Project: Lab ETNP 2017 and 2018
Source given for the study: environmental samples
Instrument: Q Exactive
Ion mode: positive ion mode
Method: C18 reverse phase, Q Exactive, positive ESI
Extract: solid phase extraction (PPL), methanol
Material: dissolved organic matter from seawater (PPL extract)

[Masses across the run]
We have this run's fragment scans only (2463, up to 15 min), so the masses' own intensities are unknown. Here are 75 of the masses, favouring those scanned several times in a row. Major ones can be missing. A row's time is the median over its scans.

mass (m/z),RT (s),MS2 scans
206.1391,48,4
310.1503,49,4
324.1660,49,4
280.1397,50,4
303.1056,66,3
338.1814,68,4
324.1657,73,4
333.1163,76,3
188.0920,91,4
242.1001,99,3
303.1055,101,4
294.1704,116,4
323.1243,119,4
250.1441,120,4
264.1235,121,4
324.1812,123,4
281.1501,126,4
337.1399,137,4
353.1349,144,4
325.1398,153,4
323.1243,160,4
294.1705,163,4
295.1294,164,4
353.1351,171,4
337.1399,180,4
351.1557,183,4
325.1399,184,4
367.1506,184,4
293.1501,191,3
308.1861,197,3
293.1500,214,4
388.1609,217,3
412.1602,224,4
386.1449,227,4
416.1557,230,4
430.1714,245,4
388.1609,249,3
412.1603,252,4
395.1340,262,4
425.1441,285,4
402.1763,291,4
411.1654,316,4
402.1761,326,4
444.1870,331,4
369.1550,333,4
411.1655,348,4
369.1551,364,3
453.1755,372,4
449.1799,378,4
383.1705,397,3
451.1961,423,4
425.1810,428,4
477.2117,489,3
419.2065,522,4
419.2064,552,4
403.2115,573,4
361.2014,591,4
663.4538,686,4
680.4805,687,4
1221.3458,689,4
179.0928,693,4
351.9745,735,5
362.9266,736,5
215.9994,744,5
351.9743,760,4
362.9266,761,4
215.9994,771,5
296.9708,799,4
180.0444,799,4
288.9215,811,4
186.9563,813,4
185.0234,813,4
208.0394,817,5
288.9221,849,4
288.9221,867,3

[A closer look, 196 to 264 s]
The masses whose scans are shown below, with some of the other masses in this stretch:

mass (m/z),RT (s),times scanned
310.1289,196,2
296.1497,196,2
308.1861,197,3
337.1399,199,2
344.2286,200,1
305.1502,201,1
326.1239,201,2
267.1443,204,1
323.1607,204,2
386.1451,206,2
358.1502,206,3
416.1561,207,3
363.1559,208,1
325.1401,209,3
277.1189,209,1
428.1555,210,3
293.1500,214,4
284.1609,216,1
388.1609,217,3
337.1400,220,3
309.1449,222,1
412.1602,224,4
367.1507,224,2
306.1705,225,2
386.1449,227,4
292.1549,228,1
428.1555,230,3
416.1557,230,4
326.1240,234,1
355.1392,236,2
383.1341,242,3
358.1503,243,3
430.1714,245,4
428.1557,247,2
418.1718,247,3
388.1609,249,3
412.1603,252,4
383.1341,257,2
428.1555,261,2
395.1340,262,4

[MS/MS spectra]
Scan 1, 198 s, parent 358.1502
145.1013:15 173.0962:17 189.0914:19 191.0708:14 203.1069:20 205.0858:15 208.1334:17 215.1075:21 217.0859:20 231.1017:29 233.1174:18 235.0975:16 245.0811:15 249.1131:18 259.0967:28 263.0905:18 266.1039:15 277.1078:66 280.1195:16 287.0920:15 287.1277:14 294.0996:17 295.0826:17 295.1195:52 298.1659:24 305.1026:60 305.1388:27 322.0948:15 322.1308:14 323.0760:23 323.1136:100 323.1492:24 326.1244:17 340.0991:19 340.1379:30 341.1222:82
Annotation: The ion is C16H24NO8+. Estimated probability 1.00.
Fragment ions: 145.1013 = C11H13+ | 173.0962 = C12H13O+ | 189.0914 = C12H13O2+ | 191.0708 = C11H11O3+ | 203.1069 = C13H15O2+ | 205.0858 = C12H13O3+ | 208.1334 = C12H18NO2+ | 215.1075 = C14H15O2+ | 217.0859 = C13H13O3+ | 231.1017 = C14H15O3+ | 233.1174 = C14H17O3+ | 235.0975 = C13H15O4+ | 245.0811 = C14H13O4+ | 249.1131 = C14H17O4+ | 259.0967 = C15H15O4+ | 277.1078 = C15H17O5+ | 287.0920 = C16H15O5+ | 295.0826 = C14H15O7+ | 305.1026 = C16H17O6+ loss of 2 H2O + NH3 | 323.1136 = C16H19O7+ loss of H2O + NH3 | 326.1244 = C15H20NO7+ loss of CH4O

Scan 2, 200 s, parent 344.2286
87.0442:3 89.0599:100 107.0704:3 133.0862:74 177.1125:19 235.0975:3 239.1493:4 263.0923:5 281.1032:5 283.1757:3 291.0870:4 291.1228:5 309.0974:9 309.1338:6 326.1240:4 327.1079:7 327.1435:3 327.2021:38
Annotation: [M+NH4]+ of C14H30O8: heptaethylene glycol, OCCOCCOCCOCCOCCOCCOCCO, or an isomer much like it. Estimated probability 0.90.
Candidates for C14H30O8 [M+NH4]+, with the chance of each: heptaethylene glycol, OCCOCCOCCOCCOCCOCCOCCO: 0.15 | something else: 0.85
Fragment ions: 89.0599 = C4H9O2+ | 133.0862 = C6H13O3+ | 177.1125 = C8H17O4+ | 327.2021 = C14H31O8+ loss of NH3

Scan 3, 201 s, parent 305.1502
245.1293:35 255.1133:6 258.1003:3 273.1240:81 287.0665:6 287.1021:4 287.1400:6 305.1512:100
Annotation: The ion is C16H21N2O4+. Estimated probability 1.00.
Fragment ions: 245.1293 = C14H17N2O2+ loss of C2H4O2 | 255.1133 = C15H15N2O2+ | 273.1240 = C15H17N2O3+ loss of CH4O | 287.1400 = C16H19N2O3+ loss of H2O | 305.1512 = C16H21N2O4+ (precursor)

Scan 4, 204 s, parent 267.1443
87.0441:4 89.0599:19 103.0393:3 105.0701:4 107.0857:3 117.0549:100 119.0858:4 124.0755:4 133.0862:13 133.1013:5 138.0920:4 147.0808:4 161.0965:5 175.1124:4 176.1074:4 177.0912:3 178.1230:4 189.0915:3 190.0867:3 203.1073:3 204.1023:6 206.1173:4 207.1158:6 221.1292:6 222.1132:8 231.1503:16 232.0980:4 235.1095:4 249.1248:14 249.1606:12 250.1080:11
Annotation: Likely formula C11H22O7 ([M+H]+, ion C11H23O7+). Estimated probability 0.98. Class: Carboxylic acids and derivatives.
Fragment ions: 89.0599 = C4H9O2+ | 117.0549 = C5H9O3+ | 119.0858 = C9H11+ | 133.0862 = C6H13O3+ | 133.1013 = C10H13+

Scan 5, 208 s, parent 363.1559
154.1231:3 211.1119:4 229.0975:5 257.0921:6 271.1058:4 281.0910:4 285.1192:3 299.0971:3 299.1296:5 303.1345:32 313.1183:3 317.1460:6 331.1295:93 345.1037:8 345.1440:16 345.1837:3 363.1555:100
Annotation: Likely formula C18H22N2O6 ([M+H]+, ion C18H23N2O6+). Estimated probability 0.94.
Fragment ions: 229.0975 = C13H13N2O2+ | 257.0921 = C14H13N2O3+ | 303.1345 = C16H19N2O4+ loss of C2H4O2 | 331.1295 = C17H19N2O5+ loss of CH4O | 345.1440 = C18H21N2O5+ loss of H2O | 363.1555 = C18H23N2O6+ (precursor)

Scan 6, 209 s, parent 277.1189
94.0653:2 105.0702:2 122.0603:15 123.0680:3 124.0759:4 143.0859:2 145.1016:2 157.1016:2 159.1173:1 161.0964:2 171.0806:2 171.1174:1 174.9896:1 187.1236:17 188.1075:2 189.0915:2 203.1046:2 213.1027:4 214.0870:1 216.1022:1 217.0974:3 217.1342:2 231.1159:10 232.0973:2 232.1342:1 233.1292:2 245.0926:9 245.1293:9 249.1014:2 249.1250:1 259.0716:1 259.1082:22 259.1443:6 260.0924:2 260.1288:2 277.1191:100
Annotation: The ion is C14H17N2O4+. Estimated probability 1.00.
Fragment ions: 94.0653 = C6H8N+ | 105.0702 = C8H9+ | 122.0603 = C7H8NO+ | 123.0680 = C7H9NO+• | 124.0759 = C7H10NO+ | 143.0859 = C11H11+ | 145.1016 = C11H13+ | 157.1016 = C12H13+ | 159.1173 = C12H15+ | 161.0964 = C11H13O+ | 171.0806 = C12H11O+ | 171.1174 = C13H15+ | 187.1236 = C12H15N2+ loss of C2H2O4 | 188.1075 = C12H14NO+ loss of C2H3NO3 | 189.0915 = C12H13O2+ loss of C2H4N2O2 | 213.1027 = C13H13N2O+ loss of CH2O2 + H2O | 214.0870 = C13H12NO2+ loss of CH5NO2 | 216.1022 = C13H14NO2+ loss of CH3NO2 | 217.0974 = C12H13N2O2+ loss of C2H4O2 | 232.0973 = C13H14NO3+ loss of CH3NO | 233.1292 = C13H17N2O2+ loss of CO2 | 245.0926 = C13H13N2O3+ loss of CH4O | 259.1082 = C14H15N2O3+ loss of H2O | 260.0924 = C14H14NO4+ loss of NH3 | 277.1191 = C14H17N2O4+ (precursor)

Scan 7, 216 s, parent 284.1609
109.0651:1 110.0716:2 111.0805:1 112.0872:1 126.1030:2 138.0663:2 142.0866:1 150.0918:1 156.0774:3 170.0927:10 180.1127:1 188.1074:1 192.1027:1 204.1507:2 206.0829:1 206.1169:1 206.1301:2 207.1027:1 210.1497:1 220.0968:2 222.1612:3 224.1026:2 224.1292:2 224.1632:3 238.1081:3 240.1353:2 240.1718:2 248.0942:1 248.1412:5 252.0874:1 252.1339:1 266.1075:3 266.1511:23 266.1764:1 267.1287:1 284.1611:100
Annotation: Best ion formula, uncertain: C13H22N3O4+. Estimated probability 0.85.
Fragment ions: 109.0651 = C7H9O+ | 110.0716 = C5H8N3+ | 111.0805 = C7H11O+ | 112.0872 = C5H10N3+ | 126.1030 = C6H12N3+ | 138.0663 = C6H8N3O+ | 142.0866 = C7H12NO2+ | 150.0918 = C9H12NO+ | 156.0774 = C6H10N3O2+ | 170.0927 = C7H12N3O2+ | 180.1127 = C9H14N3O+ | 188.1074 = C12H14NO+ | 192.1027 = C11H14NO2+ loss of C2H8N2O2 | 204.1507 = C12H18N3+ loss of CH4O4 | 206.1169 = C12H16NO2+ loss of CH6N2O2 | 207.1027 = C12H15O3+ loss of CH7N3O | 210.1497 = C12H20NO2+ loss of CH2N2O2 | 220.0968 = C12H14NO3+ | 222.1612 = C12H20N3O+ loss of CH2O3 | 224.1026 = C10H14N3O3+ loss of C3H8O | 224.1292 = C12H18NO3+ loss of CH4N2O | 238.1081 = C12H16NO4+ loss of CH6N2 | 240.1353 = C11H18N3O3+ loss of C2H4O | 240.1718 = C12H22N3O2+ loss of CO2 | 252.1339 = C12H18N3O3+ loss of CH4O | 266.1511 = C13H20N3O3+ loss of H2O | 284.1611 = C13H22N3O4+ (precursor)

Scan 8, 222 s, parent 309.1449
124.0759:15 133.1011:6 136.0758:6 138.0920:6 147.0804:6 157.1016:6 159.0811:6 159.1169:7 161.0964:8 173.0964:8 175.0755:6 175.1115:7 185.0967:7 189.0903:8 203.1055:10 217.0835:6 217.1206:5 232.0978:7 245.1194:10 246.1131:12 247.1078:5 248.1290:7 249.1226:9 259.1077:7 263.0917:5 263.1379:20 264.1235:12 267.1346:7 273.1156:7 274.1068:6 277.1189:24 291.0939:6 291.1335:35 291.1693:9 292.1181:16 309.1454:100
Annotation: The ion is C15H21N2O5+. Estimated probability 0.99.
Fragment ions: 124.0759 = C7H10NO+ | 133.1011 = C10H13+ | 136.0758 = C8H10NO+ | 138.0920 = C8H12NO+ | 147.0804 = C10H11O+ | 157.1016 = C12H13+ | 159.0811 = C11H11O+ | 159.1169 = C12H15+ | 161.0964 = C11H13O+ | 173.0964 = C12H13O+ | 175.0755 = C11H11O2+ | 175.1115 = C12H15O+ | 185.0967 = C13H13O+ | 189.0903 = C12H13O2+ | 232.0978 = C13H14NO3+ loss of C2H7NO2 | 246.1131 = C14H16NO3+ loss of CH5NO2 | 247.1078 = C13H15N2O3+ loss of C2H6O2 | 248.1290 = C14H18NO3+ loss of CH3NO2 | 259.1077 = C14H15N2O3+ | 263.0917 = C14H15O5+ loss of CH6N2 | 264.1235 = C14H18NO4+ loss of CH3NO | 267.1346 = C13H19N2O4+ loss of C2H2O | 277.1189 = C14H17N2O4+ loss of CH4O | 291.1335 = C15H19N2O4+ loss of H2O | 292.1181 = C15H18NO5+ loss of NH3 | 309.1454 = C15H21N2O5+ (precursor)

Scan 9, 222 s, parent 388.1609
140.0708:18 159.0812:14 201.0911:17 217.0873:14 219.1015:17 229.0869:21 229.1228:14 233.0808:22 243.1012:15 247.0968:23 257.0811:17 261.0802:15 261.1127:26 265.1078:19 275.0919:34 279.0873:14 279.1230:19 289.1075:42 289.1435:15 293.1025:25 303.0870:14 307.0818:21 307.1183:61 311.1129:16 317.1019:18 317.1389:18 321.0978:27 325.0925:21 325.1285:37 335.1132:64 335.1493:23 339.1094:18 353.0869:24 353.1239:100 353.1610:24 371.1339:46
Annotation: Likely formula C17H22O9 ([M+NH4]+, ion C17H26NO9+). Estimated probability 0.95. Class: Prenol lipids.
Fragment ions: 159.0812 = C11H11O+ | 201.0911 = C13H13O2+ | 219.1015 = C13H15O3+ | 229.0869 = C14H13O3+ | 229.1228 = C15H17O2+ | 243.1012 = C15H15O3+ | 247.0968 = C14H15O4+ | 257.0811 = C15H13O4+ | 261.1127 = C15H17O4+ | 265.1078 = C14H17O5+ | 275.0919 = C15H15O5+ | 279.0873 = C14H15O6+ | 279.1230 = C15H19O5+ | 289.1075 = C16H17O5+ | 293.1025 = C15H17O6+ | 303.0870 = C16H15O6+ | 307.0818 = C15H15O7+ | 307.1183 = C16H19O6+ | 311.1129 = C15H19O7+ loss of C2H7NO2 | 317.1019 = C17H17O6+ | 321.0978 = C16H17O7+ | 325.0925 = C15H17O8+ | 325.1285 = C16H21O7+ loss of CH5NO2 | 335.1132 = C17H19O7+ loss of 2 H2O + NH3 | 353.1239 = C17H21O8+ loss of H2O + NH3 | 371.1339 = C17H23O9+ loss of NH3

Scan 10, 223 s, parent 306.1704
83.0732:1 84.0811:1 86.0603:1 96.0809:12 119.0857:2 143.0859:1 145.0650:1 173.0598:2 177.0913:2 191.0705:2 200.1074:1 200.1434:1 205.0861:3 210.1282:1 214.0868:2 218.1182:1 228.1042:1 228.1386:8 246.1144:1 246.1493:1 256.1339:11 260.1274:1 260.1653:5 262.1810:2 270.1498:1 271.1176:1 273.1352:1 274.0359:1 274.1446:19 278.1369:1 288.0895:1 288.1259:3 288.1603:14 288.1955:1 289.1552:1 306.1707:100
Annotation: Likely formula C17H23NO4 ([M+H]+, ion C17H24NO4+). Estimated probability 0.89.
Fragment ions: 84.0811 = C5H10N+ | 86.0603 = C4H8NO+ | 96.0809 = C6H10N+ | 119.0857 = C9H11+ | 143.0859 = C11H11+ | 145.0650 = C10H9O+ | 173.0598 = C11H9O2+ | 177.0913 = C11H13O2+ | 191.0705 = C11H11O3+ | 200.1434 = C14H18N+ | 205.0861 = C12H13O3+ | 210.1282 = C15H16N+ | 228.1386 = C15H18NO+ loss of C2H6O3 | 246.1493 = C15H20NO2+ loss of C2H4O2 | 256.1339 = C16H18NO2+ | 260.1653 = C16H22NO2+ loss of CH2O2 | 262.1810 = C16H24NO2+ loss of CO2 | 270.1498 = C17H20NO2+ loss of 2 H2O | 274.1446 = C16H20NO3+ loss of CH4O | 288.1603 = C17H22NO3+ loss of H2O | 306.1707 = C17H24NO4+ (precursor)

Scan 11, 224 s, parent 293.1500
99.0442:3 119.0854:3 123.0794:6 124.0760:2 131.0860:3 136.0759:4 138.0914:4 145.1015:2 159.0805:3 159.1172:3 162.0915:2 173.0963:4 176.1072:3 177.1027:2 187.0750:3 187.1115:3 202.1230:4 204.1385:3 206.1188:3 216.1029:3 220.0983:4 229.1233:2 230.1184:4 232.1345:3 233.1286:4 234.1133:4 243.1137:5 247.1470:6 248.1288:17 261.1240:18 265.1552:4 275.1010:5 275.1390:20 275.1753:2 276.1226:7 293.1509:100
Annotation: Likely formula C15H20N2O4 ([M+H]+, ion C15H21N2O4+). Estimated probability 0.73.
Candidates for C15H20N2O4 [M+H]+, with the chance of each: Bripiodionen, CC(C)C1OC(=C2C(=O)C(CC(N)=O)N=C2O)C=CC1C: 0.06 | Epiderstatin, CC1CC(C)C(O)=NC1=CC(=O)CC1CC(=O)N=C(O)C1: 0.05 | something else: 0.89
Fragment ions: 99.0442 = C5H7O2+ | 119.0854 = C9H11+ | 124.0760 = C7H10NO+ | 131.0860 = C10H11+ | 136.0759 = C8H10NO+ | 138.0914 = C8H12NO+ | 145.1015 = C11H13+ | 159.0805 = C11H11O+ | 159.1172 = C12H15+ | 162.0915 = C10H12NO+ | 173.0963 = C12H13O+ | 176.1072 = C11H14NO+ | 177.1027 = C10H13N2O+ | 187.0750 = C12H11O2+ | 187.1115 = C13H15O+ | 202.1230 = C13H16NO+ loss of C2H5NO3 | 204.1385 = C13H18NO+ loss of C2H3NO3 | 206.1188 = C12H16NO2+ loss of C3H5NO2 | 216.1029 = C13H14NO2+ loss of C2H7NO2 | 230.1184 = C14H16NO2+ loss of CH5NO2 | 232.1345 = C14H18NO2+ loss of CH3NO2 | 233.1286 = C13H17N2O2+ loss of C2H4O2 | 234.1133 = C13H16NO3+ loss of C2H5NO | 243.1137 = C14H15N2O2+ | 248.1288 = C14H18NO3+ loss of CH3NO | 261.1240 = C14H17N2O3+ loss of CH4O | 265.1552 = C14H21N2O3+ loss of CO | 275.1390 = C15H19N2O3+ loss of H2O | 276.1226 = C15H18NO4+ loss of NH3 | 293.1509 = C15H21N2O4+ (precursor)

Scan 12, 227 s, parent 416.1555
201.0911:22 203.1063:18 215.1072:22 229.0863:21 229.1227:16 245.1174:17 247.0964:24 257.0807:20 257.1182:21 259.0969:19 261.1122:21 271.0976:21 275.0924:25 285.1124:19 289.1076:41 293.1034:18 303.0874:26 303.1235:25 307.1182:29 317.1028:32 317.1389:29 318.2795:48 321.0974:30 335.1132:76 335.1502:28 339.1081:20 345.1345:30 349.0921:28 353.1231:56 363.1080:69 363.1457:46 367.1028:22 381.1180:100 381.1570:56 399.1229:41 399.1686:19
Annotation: Likely formula C18H22O10 ([M+NH4]+, ion C18H26NO10+). Estimated probability 0.96.
Fragment ions: 201.0911 = C13H13O2+ | 203.1063 = C13H15O2+ | 215.1072 = C14H15O2+ | 229.1227 = C15H17O2+ | 245.1174 = C15H17O3+ | 247.0964 = C14H15O4+ | 257.0807 = C15H13O4+ | 257.1182 = C16H17O3+ | 259.0969 = C15H15O4+ | 261.1122 = C15H17O4+ | 271.0976 = C16H15O4+ | 275.0924 = C15H15O5+ | 285.1124 = C17H17O4+ | 289.1076 = C16H17O5+ | 293.1034 = C15H17O6+ | 303.0874 = C16H15O6+ | 303.1235 = C17H19O5+ | 307.1182 = C16H19O6+ | 317.1028 = C17H17O6+ | 321.0974 = C16H17O7+ | 335.1132 = C17H19O7+ | 339.1081 = C16H19O8+ loss of C2H7NO2 | 349.0921 = C17H17O8+ | 353.1231 = C17H21O8+ loss of CH5NO2 | 363.1080 = C18H19O8+ loss of 2 H2O + NH3 | 367.1028 = C17H19O9+ | 381.1180 = C18H21O9+ loss of H2O + NH3

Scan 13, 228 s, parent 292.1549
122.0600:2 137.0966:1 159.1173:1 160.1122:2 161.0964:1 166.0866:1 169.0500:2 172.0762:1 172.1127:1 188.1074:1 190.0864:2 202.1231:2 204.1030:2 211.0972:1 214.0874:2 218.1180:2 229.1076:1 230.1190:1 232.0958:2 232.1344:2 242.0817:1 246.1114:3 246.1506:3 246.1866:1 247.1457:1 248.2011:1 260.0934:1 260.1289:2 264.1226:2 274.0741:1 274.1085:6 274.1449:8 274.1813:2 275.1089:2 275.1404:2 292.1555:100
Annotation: The ion is C16H22NO4+. Estimated probability 0.99.
Fragment ions: 122.0600 = C7H8NO+ | 137.0966 = C9H13O+ | 159.1173 = C12H15+ | 160.1122 = C11H14N+ | 161.0964 = C11H13O+ | 166.0866 = C9H12NO2+ | 169.0500 = C8H9O4+ | 172.0762 = C11H10NO+ | 172.1127 = C12H14N+ | 188.1074 = C12H14NO+ | 190.0864 = C11H12NO2+ | 202.1231 = C13H16NO+ loss of C3H6O3 | 204.1030 = C12H14NO2+ loss of C4H8O2 | 211.0972 = C11H15O4+ loss of C5H7N | 214.0874 = C13H12NO2+ | 218.1180 = C13H16NO2+ loss of C3H6O2 | 232.1344 = C14H18NO2+ loss of C2H4O2 | 260.1289 = C15H18NO3+ loss of CH4O | 264.1226 = C14H18NO4+ loss of C2H4 | 274.1449 = C16H20NO3+ loss of H2O | 292.1555 = C16H22NO4+ (precursor)

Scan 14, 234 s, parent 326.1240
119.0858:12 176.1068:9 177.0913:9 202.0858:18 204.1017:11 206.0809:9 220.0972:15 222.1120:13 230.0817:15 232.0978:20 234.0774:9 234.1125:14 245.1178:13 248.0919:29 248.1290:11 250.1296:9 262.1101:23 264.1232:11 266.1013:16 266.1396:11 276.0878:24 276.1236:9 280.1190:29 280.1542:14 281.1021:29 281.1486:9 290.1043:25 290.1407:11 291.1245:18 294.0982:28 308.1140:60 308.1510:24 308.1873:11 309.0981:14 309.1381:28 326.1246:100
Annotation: Likely formula C15H19NO7 ([M+H]+, ion C15H20NO7+). Estimated probability 0.84.
Fragment ions: 119.0858 = C9H11+ | 176.1068 = C11H14NO+ | 177.0913 = C11H13O2+ | 202.0858 = C12H12NO2+ | 204.1017 = C12H14NO2+ | 206.0809 = C11H12NO3+ | 220.0972 = C12H14NO3+ | 222.1120 = C12H16NO3+ | 230.0817 = C13H12NO3+ | 232.0978 = C13H14NO3+ loss of C2H6O4 | 234.0774 = C12H12NO4+ loss of C3H8O3 | 234.1125 = C13H16NO3+ loss of C2H4O4 | 248.0919 = C13H14NO4+ loss of C2H6O3 | 248.1290 = C14H18NO3+ loss of CH2O4 | 264.1232 = C14H18NO4+ loss of CH2O3 | 276.0878 = C14H14NO5+ | 280.1190 = C14H18NO5+ loss of CH2O2 | 281.1021 = C14H17O6+ loss of CH3NO | 294.0982 = C14H16NO6+ loss of CH4O | 308.1140 = C15H18NO6+ loss of H2O | 309.0981 = C15H17O7+ loss of NH3 | 326.1246 = C15H20NO7+ (precursor)

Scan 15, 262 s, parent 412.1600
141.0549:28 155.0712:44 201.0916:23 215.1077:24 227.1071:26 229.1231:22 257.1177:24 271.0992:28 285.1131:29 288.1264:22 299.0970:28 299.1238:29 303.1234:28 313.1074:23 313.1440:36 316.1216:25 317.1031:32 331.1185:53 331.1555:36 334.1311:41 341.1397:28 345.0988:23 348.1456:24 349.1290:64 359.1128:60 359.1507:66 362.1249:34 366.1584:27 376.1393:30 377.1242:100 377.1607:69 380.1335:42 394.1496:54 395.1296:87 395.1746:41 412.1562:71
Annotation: Precursor loses H2O to 394.1496, CH4O to 380.1335, H2O + NH3 to 377.1242, 2 H2O to 376.1393. Fragments with one fitting formula: 141.0549 C7H9O3+.

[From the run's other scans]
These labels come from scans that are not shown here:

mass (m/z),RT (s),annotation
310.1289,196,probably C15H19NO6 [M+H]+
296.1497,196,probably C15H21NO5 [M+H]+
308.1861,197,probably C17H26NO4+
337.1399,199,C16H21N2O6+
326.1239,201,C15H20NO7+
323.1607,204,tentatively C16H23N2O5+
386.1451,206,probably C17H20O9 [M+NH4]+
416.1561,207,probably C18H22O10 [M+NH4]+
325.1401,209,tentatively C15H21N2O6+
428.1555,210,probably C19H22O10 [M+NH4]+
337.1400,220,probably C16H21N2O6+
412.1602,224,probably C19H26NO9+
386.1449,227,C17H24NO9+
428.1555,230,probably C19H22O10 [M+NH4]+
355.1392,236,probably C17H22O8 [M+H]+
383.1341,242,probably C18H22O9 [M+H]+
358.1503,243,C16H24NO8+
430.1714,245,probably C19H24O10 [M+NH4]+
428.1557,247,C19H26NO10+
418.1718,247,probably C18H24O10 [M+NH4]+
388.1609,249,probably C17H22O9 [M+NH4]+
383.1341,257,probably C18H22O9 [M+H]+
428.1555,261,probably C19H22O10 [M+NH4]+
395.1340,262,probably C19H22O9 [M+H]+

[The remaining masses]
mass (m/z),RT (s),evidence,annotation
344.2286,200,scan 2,"heptaethylene glycol or an isomer, C14H30O8 [M+NH4]+, usually a lab contaminant"
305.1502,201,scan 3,C16H21N2O4+
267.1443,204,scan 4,probably C11H22O7 [M+H]+
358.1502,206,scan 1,C16H24NO8+
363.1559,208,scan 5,probably C18H22N2O6 [M+H]+
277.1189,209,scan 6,C14H17N2O4+
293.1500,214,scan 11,probably C15H20N2O4 [M+H]+
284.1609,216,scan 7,tentatively C13H22N3O4+
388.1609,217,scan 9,probably C17H22O9 [M+NH4]+
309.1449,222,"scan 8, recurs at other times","C15H21N2O5+ (perhaps background, or a peak's tail)"
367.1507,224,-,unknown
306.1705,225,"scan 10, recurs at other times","probably C17H23NO4 [M+H]+ (perhaps background, or a peak's tail)"
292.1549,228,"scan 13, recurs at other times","C16H22NO4+ (perhaps background, or a peak's tail)"
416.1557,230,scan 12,probably C18H22O10 [M+NH4]+
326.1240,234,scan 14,probably C15H19NO7 [M+H]+
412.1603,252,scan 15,unknown